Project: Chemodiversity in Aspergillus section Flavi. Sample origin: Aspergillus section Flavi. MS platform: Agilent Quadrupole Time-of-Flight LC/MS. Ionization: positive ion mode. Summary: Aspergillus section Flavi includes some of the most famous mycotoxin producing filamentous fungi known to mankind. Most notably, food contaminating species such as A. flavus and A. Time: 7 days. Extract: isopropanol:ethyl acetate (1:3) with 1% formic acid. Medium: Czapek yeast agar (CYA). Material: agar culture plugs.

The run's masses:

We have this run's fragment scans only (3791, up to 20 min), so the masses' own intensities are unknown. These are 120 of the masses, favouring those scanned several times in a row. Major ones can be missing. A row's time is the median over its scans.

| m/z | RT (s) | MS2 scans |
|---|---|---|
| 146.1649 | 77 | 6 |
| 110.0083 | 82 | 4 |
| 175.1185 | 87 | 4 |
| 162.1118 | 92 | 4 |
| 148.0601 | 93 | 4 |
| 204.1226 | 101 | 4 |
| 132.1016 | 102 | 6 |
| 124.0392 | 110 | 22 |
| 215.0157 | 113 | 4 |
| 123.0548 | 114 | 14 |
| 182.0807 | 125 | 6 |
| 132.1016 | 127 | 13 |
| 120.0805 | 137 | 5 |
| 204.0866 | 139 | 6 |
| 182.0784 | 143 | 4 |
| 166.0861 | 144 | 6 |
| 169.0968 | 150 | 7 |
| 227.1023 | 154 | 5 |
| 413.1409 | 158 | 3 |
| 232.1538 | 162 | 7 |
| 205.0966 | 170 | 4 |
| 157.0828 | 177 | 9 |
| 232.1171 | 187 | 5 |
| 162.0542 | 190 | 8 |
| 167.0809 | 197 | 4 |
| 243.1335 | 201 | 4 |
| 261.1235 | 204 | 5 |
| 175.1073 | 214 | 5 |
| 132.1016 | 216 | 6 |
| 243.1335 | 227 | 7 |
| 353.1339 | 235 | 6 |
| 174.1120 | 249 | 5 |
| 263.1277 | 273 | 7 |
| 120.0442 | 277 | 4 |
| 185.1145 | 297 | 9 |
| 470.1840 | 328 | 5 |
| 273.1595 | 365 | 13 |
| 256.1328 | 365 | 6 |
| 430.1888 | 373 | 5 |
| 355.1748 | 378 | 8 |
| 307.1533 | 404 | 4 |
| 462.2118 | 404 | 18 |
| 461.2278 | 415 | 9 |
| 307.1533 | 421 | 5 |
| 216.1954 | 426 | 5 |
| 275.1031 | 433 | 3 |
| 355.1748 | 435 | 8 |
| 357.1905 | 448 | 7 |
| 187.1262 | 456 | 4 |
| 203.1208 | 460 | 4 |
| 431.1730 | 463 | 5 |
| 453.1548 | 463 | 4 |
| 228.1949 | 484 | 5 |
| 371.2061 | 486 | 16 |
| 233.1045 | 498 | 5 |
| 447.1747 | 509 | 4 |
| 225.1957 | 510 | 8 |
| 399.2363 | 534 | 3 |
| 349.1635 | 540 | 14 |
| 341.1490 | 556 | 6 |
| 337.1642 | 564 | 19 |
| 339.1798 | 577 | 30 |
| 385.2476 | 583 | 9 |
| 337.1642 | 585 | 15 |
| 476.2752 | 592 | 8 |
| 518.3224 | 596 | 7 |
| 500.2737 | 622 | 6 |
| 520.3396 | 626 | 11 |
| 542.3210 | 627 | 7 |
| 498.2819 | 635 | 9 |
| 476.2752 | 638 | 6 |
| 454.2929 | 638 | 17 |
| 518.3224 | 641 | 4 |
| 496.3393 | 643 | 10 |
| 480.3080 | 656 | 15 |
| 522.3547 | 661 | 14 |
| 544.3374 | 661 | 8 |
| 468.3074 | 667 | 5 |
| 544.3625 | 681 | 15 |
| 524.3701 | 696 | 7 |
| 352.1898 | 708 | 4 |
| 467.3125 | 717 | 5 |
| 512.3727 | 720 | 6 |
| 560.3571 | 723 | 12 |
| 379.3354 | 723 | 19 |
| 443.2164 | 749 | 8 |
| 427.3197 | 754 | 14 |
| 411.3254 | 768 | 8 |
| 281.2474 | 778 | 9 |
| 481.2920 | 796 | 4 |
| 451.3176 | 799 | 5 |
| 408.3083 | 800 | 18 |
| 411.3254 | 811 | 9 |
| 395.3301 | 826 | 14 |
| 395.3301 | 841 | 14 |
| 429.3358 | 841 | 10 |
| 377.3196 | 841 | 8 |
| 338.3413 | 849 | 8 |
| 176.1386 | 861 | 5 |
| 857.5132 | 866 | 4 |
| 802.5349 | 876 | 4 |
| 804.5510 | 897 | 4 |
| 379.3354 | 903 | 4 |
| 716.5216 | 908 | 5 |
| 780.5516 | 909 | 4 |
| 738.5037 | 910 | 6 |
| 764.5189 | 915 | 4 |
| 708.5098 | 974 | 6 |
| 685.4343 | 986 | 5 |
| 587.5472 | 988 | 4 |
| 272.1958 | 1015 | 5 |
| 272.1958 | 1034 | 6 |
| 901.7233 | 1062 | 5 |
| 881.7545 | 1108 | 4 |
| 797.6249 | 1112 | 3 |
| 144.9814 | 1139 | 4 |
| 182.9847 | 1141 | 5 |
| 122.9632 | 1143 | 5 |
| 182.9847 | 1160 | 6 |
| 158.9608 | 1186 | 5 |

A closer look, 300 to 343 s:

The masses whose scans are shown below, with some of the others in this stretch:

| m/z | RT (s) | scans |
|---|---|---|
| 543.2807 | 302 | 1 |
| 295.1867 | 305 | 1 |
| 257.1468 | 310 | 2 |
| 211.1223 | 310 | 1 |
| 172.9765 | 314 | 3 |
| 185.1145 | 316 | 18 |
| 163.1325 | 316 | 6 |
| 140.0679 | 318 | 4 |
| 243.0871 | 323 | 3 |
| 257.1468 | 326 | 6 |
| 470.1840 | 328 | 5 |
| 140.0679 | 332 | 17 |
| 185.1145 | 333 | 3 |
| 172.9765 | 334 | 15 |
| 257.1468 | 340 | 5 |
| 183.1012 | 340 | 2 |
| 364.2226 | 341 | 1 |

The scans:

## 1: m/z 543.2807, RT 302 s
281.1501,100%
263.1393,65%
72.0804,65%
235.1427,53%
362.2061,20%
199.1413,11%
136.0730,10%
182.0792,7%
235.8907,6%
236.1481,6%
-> Likely formula C28H38N4O7 ([M+H]+, ion C28H39N4O7+). Estimated probability 0.95.
Chance of each structure for C28H38N4O7 [M+H]+:
- CC(C)C(NC(=O)C(N)Cc1ccc(O)cc1)C(=O)NC(C(=O)NC(Cc1ccc(O)cc1)C(=O)O)C(C)C (in silico) (0.19)
- other (0.81)
Annotated peaks:
- m/z 362.2061 C19H28N3O4+ (loss of C9H11NO3)
- m/z 263.1393 C14H19N2O3+
- m/z 235.1427 C13H19N2O2+
- m/z 72.0804 C4H10N+

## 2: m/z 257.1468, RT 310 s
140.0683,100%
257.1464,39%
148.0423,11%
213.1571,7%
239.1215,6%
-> Composition C10H22N2NaO4+; not identified further. A better scan would help confirm this. Estimated probability 0.96.
Annotated peaks:
- m/z 257.1464 C10H22N2NaO4+ (precursor)
- m/z 213.1571 C9H22N2NaO2+ (loss of CO2)
- m/z 140.0683 C5H11NNaO2+ (loss of C5H11NO2)

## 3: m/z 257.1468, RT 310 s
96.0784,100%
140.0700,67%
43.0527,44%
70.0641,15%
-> Composition C10H22N2NaO4+; not identified further. Estimated probability 0.99.
Annotated peaks:
- m/z 140.0700 C7H10NO2+
- m/z 96.0784 C4H11NNa+ (loss of C6H11NO4)
- m/z 70.0641 C4H8N+ (loss of C6H14NNaO4)

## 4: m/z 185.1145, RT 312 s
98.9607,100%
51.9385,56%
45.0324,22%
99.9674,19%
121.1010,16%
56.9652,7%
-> Reads as inorganic or metal-containing ion. A better scan would help confirm this. Estimated probability 0.78.

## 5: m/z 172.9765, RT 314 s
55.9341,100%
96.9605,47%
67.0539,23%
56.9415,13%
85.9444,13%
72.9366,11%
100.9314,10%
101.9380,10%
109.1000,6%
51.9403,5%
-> Reads as inorganic or metal-containing ion. Estimated probability 0.80.

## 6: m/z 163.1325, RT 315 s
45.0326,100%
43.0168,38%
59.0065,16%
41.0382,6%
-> Likely formula C8H18O3 ([M+H]+, ion C8H19O3+). A better scan would help confirm this. Estimated probability 0.89.
Annotated peaks:
- m/z 45.0326 C2H5O+ (loss of C6H14O2)
- m/z 43.0168 C2H3O+
- m/z 41.0382 C3H5+

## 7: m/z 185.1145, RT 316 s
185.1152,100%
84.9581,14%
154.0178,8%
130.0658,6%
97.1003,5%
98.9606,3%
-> Appears at about the same time as scan 6, and the two masses fit one molecule, C8H18O3, as [M+H]+ there and [M+Na]+ here. From this scan alone: Reads as inorganic or metal-containing ion. A better scan would help confirm this. Estimated probability 0.78.

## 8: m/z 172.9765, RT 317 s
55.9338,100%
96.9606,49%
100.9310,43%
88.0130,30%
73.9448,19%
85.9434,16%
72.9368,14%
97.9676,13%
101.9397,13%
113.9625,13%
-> Reads as inorganic or metal-containing ion. Estimated probability 0.80.

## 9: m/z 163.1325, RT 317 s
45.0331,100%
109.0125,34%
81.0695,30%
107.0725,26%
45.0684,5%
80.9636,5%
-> Likely formula C8H18O3 ([M+H]+, ion C8H19O3+). Estimated probability 0.90.
Chance of each structure for C8H18O3 [M+H]+:
- CC(O)CCOCCC(C)O (0.07)
- CCOCCC(O)CC(C)O (in silico) (0.03)
- other (0.90)
Annotated peaks:
- m/z 81.0695 C6H9+
- m/z 45.0331 C2H5O+ (loss of C6H14O2)

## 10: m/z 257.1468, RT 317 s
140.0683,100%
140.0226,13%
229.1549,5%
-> Composition C10H22N2NaO4+; not identified further. A better scan would help confirm this. Estimated probability 0.96.
Annotated peaks:
- m/z 140.0683 C5H11NNaO2+ (loss of C5H11NO2)

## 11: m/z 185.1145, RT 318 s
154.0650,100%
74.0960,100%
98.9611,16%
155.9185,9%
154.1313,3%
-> Appears at about the same time as scan 6, and the two masses fit one molecule, C8H18O3, as [M+H]+ there and [M+Na]+ here. The ion is then C8H18NaO3+.

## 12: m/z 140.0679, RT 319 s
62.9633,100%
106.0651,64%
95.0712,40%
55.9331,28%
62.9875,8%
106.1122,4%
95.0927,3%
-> Best ion formula, uncertain: C5H11NNaO2+. A better scan would help confirm this. Much of the strong signal is not assigned to this ion.

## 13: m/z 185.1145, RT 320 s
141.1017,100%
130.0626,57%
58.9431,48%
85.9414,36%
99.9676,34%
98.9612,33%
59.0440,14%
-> Appears at about the same time as scan 6, and the two masses fit one molecule, C8H18O3, as [M+H]+ there and [M+Na]+ here. From this scan alone: Reads as inorganic or metal-containing ion. A better scan would help confirm this. Estimated probability 0.78.

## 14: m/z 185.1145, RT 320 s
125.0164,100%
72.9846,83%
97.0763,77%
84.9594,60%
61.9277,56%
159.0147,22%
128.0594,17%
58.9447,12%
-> Appears at about the same time as scan 6, and together they fit one molecule, C8H18O3, as [M+H]+ there and [M+Na]+ here. From this scan alone: Reads as inorganic or metal-containing ion. A better scan would help confirm this. Estimated probability 0.78.

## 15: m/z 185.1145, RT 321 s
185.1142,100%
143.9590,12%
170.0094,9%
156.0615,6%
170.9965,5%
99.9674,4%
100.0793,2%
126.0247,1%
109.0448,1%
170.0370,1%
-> Comes out with scan 6, and together they fit one molecule, C8H18O3, as [M+H]+ there and [M+Na]+ here. Going by this scan only: Reads as inorganic or metal-containing ion. A better scan would help confirm this. Estimated probability 0.78.

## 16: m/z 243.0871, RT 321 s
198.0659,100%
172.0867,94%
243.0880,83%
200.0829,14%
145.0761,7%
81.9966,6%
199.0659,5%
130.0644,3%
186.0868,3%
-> C12H10N4O2, seen as [M+H]+. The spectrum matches lumichrome, Cc1cc2nc3nc(O)nc(O)c3nc2cc1C (MSI level 2). Compound class: Pteridines and derivatives.
Annotated peaks:
- m/z 243.0880 C12H11N4O2+ (precursor)
- m/z 198.0659 C11H8N3O+ (loss of CH3NO)
- m/z 172.0867 C10H10N3+ (loss of C2HNO2)

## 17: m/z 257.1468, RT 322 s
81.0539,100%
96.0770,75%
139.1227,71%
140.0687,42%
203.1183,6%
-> Best ion formula, uncertain: C10H22N2NaO4+. A better scan would help confirm this. Estimated probability 0.75.
Annotated peaks:
- m/z 140.0687 C5H11NNaO2+ (loss of C5H11NO2)
- m/z 139.1227 C8H15N2+

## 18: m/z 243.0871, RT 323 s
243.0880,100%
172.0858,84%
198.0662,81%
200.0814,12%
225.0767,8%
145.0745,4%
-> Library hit: lumichrome; C12H10N4O2; [M+H]+; Cc1cc2nc3nc(O)nc(O)c3nc2cc1C. Class: Organoheterocyclic compounds / Pteridines and derivatives.
Annotated peaks:
- m/z 243.0880 C12H11N4O2+ (precursor)
- m/z 200.0814 C11H10N3O+ (loss of HNCO)
- m/z 198.0662 C11H8N3O+ (loss of CH3NO)
- m/z 172.0858 C10H10N3+ (loss of C2HNO2)

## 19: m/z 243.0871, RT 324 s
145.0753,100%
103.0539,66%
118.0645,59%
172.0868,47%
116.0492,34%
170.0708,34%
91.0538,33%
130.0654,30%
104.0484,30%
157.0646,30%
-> Putatively lumichrome (C12H10N4O2, [M+H]+): Cc1cc2nc3nc(O)nc(O)c3nc2cc1C. (Organoheterocyclic compounds / Pteridines and derivatives).
Annotated peaks:
- m/z 172.0868 C10H10N3+ (loss of C2HNO2)
- m/z 170.0708 C10H8N3+ (loss of C2H3NO2)
- m/z 145.0753 C9H9N2+ (loss of C3H2N2O2)
- m/z 130.0654 C9H8N+ (loss of C3H3N3O2)
- m/z 118.0645 C8H8N+ (loss of C4H3N3O2)
- m/z 116.0492 C8H6N+ (loss of C4H5N3O2)
- m/z 104.0484 C7H6N+ (loss of C5H5N3O2)
- m/z 103.0539 C8H7+ (loss of C4H4N4O2)
- m/z 91.0538 C7H7+ (loss of C5H4N4O2)

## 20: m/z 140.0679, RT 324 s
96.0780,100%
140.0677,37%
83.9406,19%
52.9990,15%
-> Likely formula C5H11NO2 ([M+Na]+, ion C5H11NNaO2+). Estimated probability 0.77.
Chance of each structure for C5H11NO2 [M+Na]+:
- VALINE, CC(C)C(N)C(=O)O (0.27)
- Amyl nitrite, CC(C)CCON=O (0.04)
- other (0.69)
Annotated peaks:
- m/z 140.0677 C5H11NNaO2+ (precursor)
- m/z 96.0780 C4H11NNa+ (loss of CO2)
- m/z 52.9990 CH2NaO+ (loss of C4H9NO)

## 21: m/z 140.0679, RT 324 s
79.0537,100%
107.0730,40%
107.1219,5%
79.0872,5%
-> Best ion formula, uncertain: C5H11NNaO2+. A better scan would help confirm this. Much of the strong signal is not assigned to this ion.

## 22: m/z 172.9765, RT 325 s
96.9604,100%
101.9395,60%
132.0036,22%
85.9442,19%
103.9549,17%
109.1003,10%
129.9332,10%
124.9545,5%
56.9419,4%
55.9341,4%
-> Reads as inorganic or metal-containing ion. Estimated probability 0.80.

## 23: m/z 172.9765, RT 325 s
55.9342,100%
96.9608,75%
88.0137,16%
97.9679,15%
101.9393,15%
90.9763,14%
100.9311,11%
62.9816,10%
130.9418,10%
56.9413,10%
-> Reads as inorganic or metal-containing ion. Estimated probability 0.80.

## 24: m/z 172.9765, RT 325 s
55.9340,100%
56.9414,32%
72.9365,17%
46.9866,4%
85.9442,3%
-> Reads as inorganic or metal-containing ion. Estimated probability 0.80.

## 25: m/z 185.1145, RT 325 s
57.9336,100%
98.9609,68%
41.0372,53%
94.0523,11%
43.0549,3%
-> Appears at about the same time as scan 6, and the two masses fit one molecule, C8H18O3, as [M+H]+ there and [M+Na]+ here. From this scan alone: Reads as inorganic or metal-containing ion. A better scan would help confirm this. Estimated probability 0.78.

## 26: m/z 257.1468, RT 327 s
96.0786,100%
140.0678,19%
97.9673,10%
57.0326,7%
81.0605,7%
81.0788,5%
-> Best ion formula, uncertain: C10H22N2NaO4+. Estimated probability 0.77.
Annotated peaks:
- m/z 140.0678 C5H11NNaO2+ (loss of C5H11NO2)
- m/z 96.0786 C4H11NNa+ (loss of C6H11NO4)
- m/z 57.0326 C3H5O+

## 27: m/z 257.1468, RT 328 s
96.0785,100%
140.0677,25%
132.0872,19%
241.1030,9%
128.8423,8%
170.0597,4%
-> Best ion formula, uncertain: C10H22N2NaO4+. Estimated probability 0.81.
Annotated peaks:
- m/z 140.0677 C5H11NNaO2+ (loss of C5H11NO2)
- m/z 96.0785 C4H11NNa+ (loss of C6H11NO4)

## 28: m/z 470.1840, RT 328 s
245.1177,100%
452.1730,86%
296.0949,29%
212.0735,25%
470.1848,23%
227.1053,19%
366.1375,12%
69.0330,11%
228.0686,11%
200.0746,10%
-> Precursor loses H2O to 452.1730. Fragments with one fitting formula: 69.0330 C4H5O+.

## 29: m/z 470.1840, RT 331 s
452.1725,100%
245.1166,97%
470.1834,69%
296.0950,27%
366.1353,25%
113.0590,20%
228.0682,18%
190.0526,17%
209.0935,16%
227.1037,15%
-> Best ion formula, uncertain: C22H32NO8S+. Estimated probability 0.55.
Annotated peaks:
- m/z 470.1834 C22H32NO8S+ (precursor)
- m/z 452.1725 C22H30NO7S+ (loss of H2O)
- m/z 366.1353 C18H24NO5S+ (loss of C4H8O3)
- m/z 296.0950 C14H18NO4S+ (loss of C8H14O4)
- m/z 245.1166 C15H17O3+
- m/z 228.0682 C10H14NO3S+
- m/z 190.0526 C7H12NO3S+
- m/z 113.0590 C6H9O2+

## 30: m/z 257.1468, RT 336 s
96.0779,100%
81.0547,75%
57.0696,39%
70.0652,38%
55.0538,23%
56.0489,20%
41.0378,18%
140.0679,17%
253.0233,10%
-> Composition C10H22N2NaO4+; not identified further. Estimated probability 0.94.
Chance of each structure for C5H11NO2 [2M+Na]+:
- VALINE, CC(C)C(N)C(=O)O (0.16)
- Norvaline, CCCC(N)C(=O)O (0.03)
- other (0.81)
Annotated peaks:
- m/z 140.0679 C5H11NNaO2+ (loss of C5H11NO2)
- m/z 96.0779 C4H11NNa+ (loss of C6H11NO4)
- m/z 70.0652 C4H8N+ (loss of C6H14NNaO4)
- m/z 57.0696 C4H9+
- m/z 56.0489 C3H6N+
- m/z 55.0538 C4H7+
- m/z 41.0378 C3H5+

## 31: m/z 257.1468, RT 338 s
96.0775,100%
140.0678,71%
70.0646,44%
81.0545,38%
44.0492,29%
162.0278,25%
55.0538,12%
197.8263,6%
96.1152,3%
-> Composition C10H22N2NaO4+; not identified further. Estimated probability 0.94.
Annotated peaks:
- m/z 140.0678 C5H11NNaO2+ (loss of C5H11NO2)
- m/z 96.0775 C4H11NNa+ (loss of C6H11NO4)
- m/z 70.0646 C4H8N+ (loss of C6H14NNaO4)
- m/z 55.0538 C4H7+
- m/z 44.0492 C2H6N+

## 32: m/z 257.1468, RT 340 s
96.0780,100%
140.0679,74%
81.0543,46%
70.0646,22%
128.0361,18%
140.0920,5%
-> Composition C10H22N2NaO4+; not identified further. Estimated probability 0.94.
Annotated peaks:
- m/z 140.0679 C5H11NNaO2+ (loss of C5H11NO2)
- m/z 96.0780 C4H11NNa+ (loss of C6H11NO4)
- m/z 70.0646 C4H8N+ (loss of C6H14NNaO4)

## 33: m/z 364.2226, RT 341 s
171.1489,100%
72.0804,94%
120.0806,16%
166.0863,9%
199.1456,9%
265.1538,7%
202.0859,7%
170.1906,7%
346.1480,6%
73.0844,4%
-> Likely formula C19H29N3O4 ([M+H]+, ion C19H30N3O4+). Estimated probability 0.97. Class: Polypeptides.
Chance of each structure for C19H29N3O4 [M+H]+:
- Val-Val-Phe, CC(C)C(N)C(=O)NC(C(=O)NC(Cc1ccccc1)C(=O)O)C(C)C (0.58)
- other (0.42)
Annotated peaks:
- m/z 265.1538 C14H21N2O3+ (loss of C5H9NO)
- m/z 202.0859 C12H12NO2+ (loss of C7H18N2O2)
- m/z 171.1489 C9H19N2O+ (loss of C10H11NO3)
- m/z 170.1906 C11H24N+ (loss of C8H6N2O4)
- m/z 166.0863 C9H12NO2+ (loss of C10H18N2O2)
- m/z 120.0806 C8H10N+
- m/z 72.0804 C4H10N+

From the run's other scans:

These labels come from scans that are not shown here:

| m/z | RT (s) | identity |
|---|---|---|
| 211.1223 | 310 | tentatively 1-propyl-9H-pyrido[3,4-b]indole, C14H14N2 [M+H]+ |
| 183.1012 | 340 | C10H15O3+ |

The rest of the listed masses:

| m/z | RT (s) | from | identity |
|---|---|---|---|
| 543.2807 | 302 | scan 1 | probably C28H38N4O7 [M+H]+ |
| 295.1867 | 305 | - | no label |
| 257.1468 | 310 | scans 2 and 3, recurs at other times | probably C10H22N2NaO4+ (perhaps background, or a peak's tail) |
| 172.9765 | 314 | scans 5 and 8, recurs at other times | probably an inorganic or metal-containing ion (perhaps background, or a peak's tail) |
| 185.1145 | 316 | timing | probably [M+Na]+ of the molecule that gives 163.1325 (C8H18O3) |
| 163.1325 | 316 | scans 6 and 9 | probably C8H18O3 [M+H]+ |
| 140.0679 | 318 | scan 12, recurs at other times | tentatively C5H11NNaO2+ (the spectrum may be mixed) (perhaps background, or a peak's tail) |
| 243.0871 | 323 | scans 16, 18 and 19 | putatively lumichrome, C12H10N4O2 [M+H]+ |
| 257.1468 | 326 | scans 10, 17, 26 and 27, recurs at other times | probably C10H22N2NaO4+ (perhaps background, or a peak's tail) |
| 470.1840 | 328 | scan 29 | tentatively C22H32NO8S+ |
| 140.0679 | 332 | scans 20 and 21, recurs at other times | probably C5H11NO2 [M+Na]+ (perhaps background, or a peak's tail) |
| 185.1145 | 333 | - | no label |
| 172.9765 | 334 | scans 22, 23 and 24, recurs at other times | probably an inorganic or metal-containing ion (perhaps background, or a peak's tail) |
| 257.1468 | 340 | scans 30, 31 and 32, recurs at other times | C10H22N2NaO4+ (perhaps background, or a peak's tail) |
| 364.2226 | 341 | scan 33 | probably C19H29N3O4 [M+H]+ |

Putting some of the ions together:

- At 316 s, 2 masses probably come from one molecule, C8H18O3: 163.1325 [M+H]+ and 185.1145 [M+Na]+.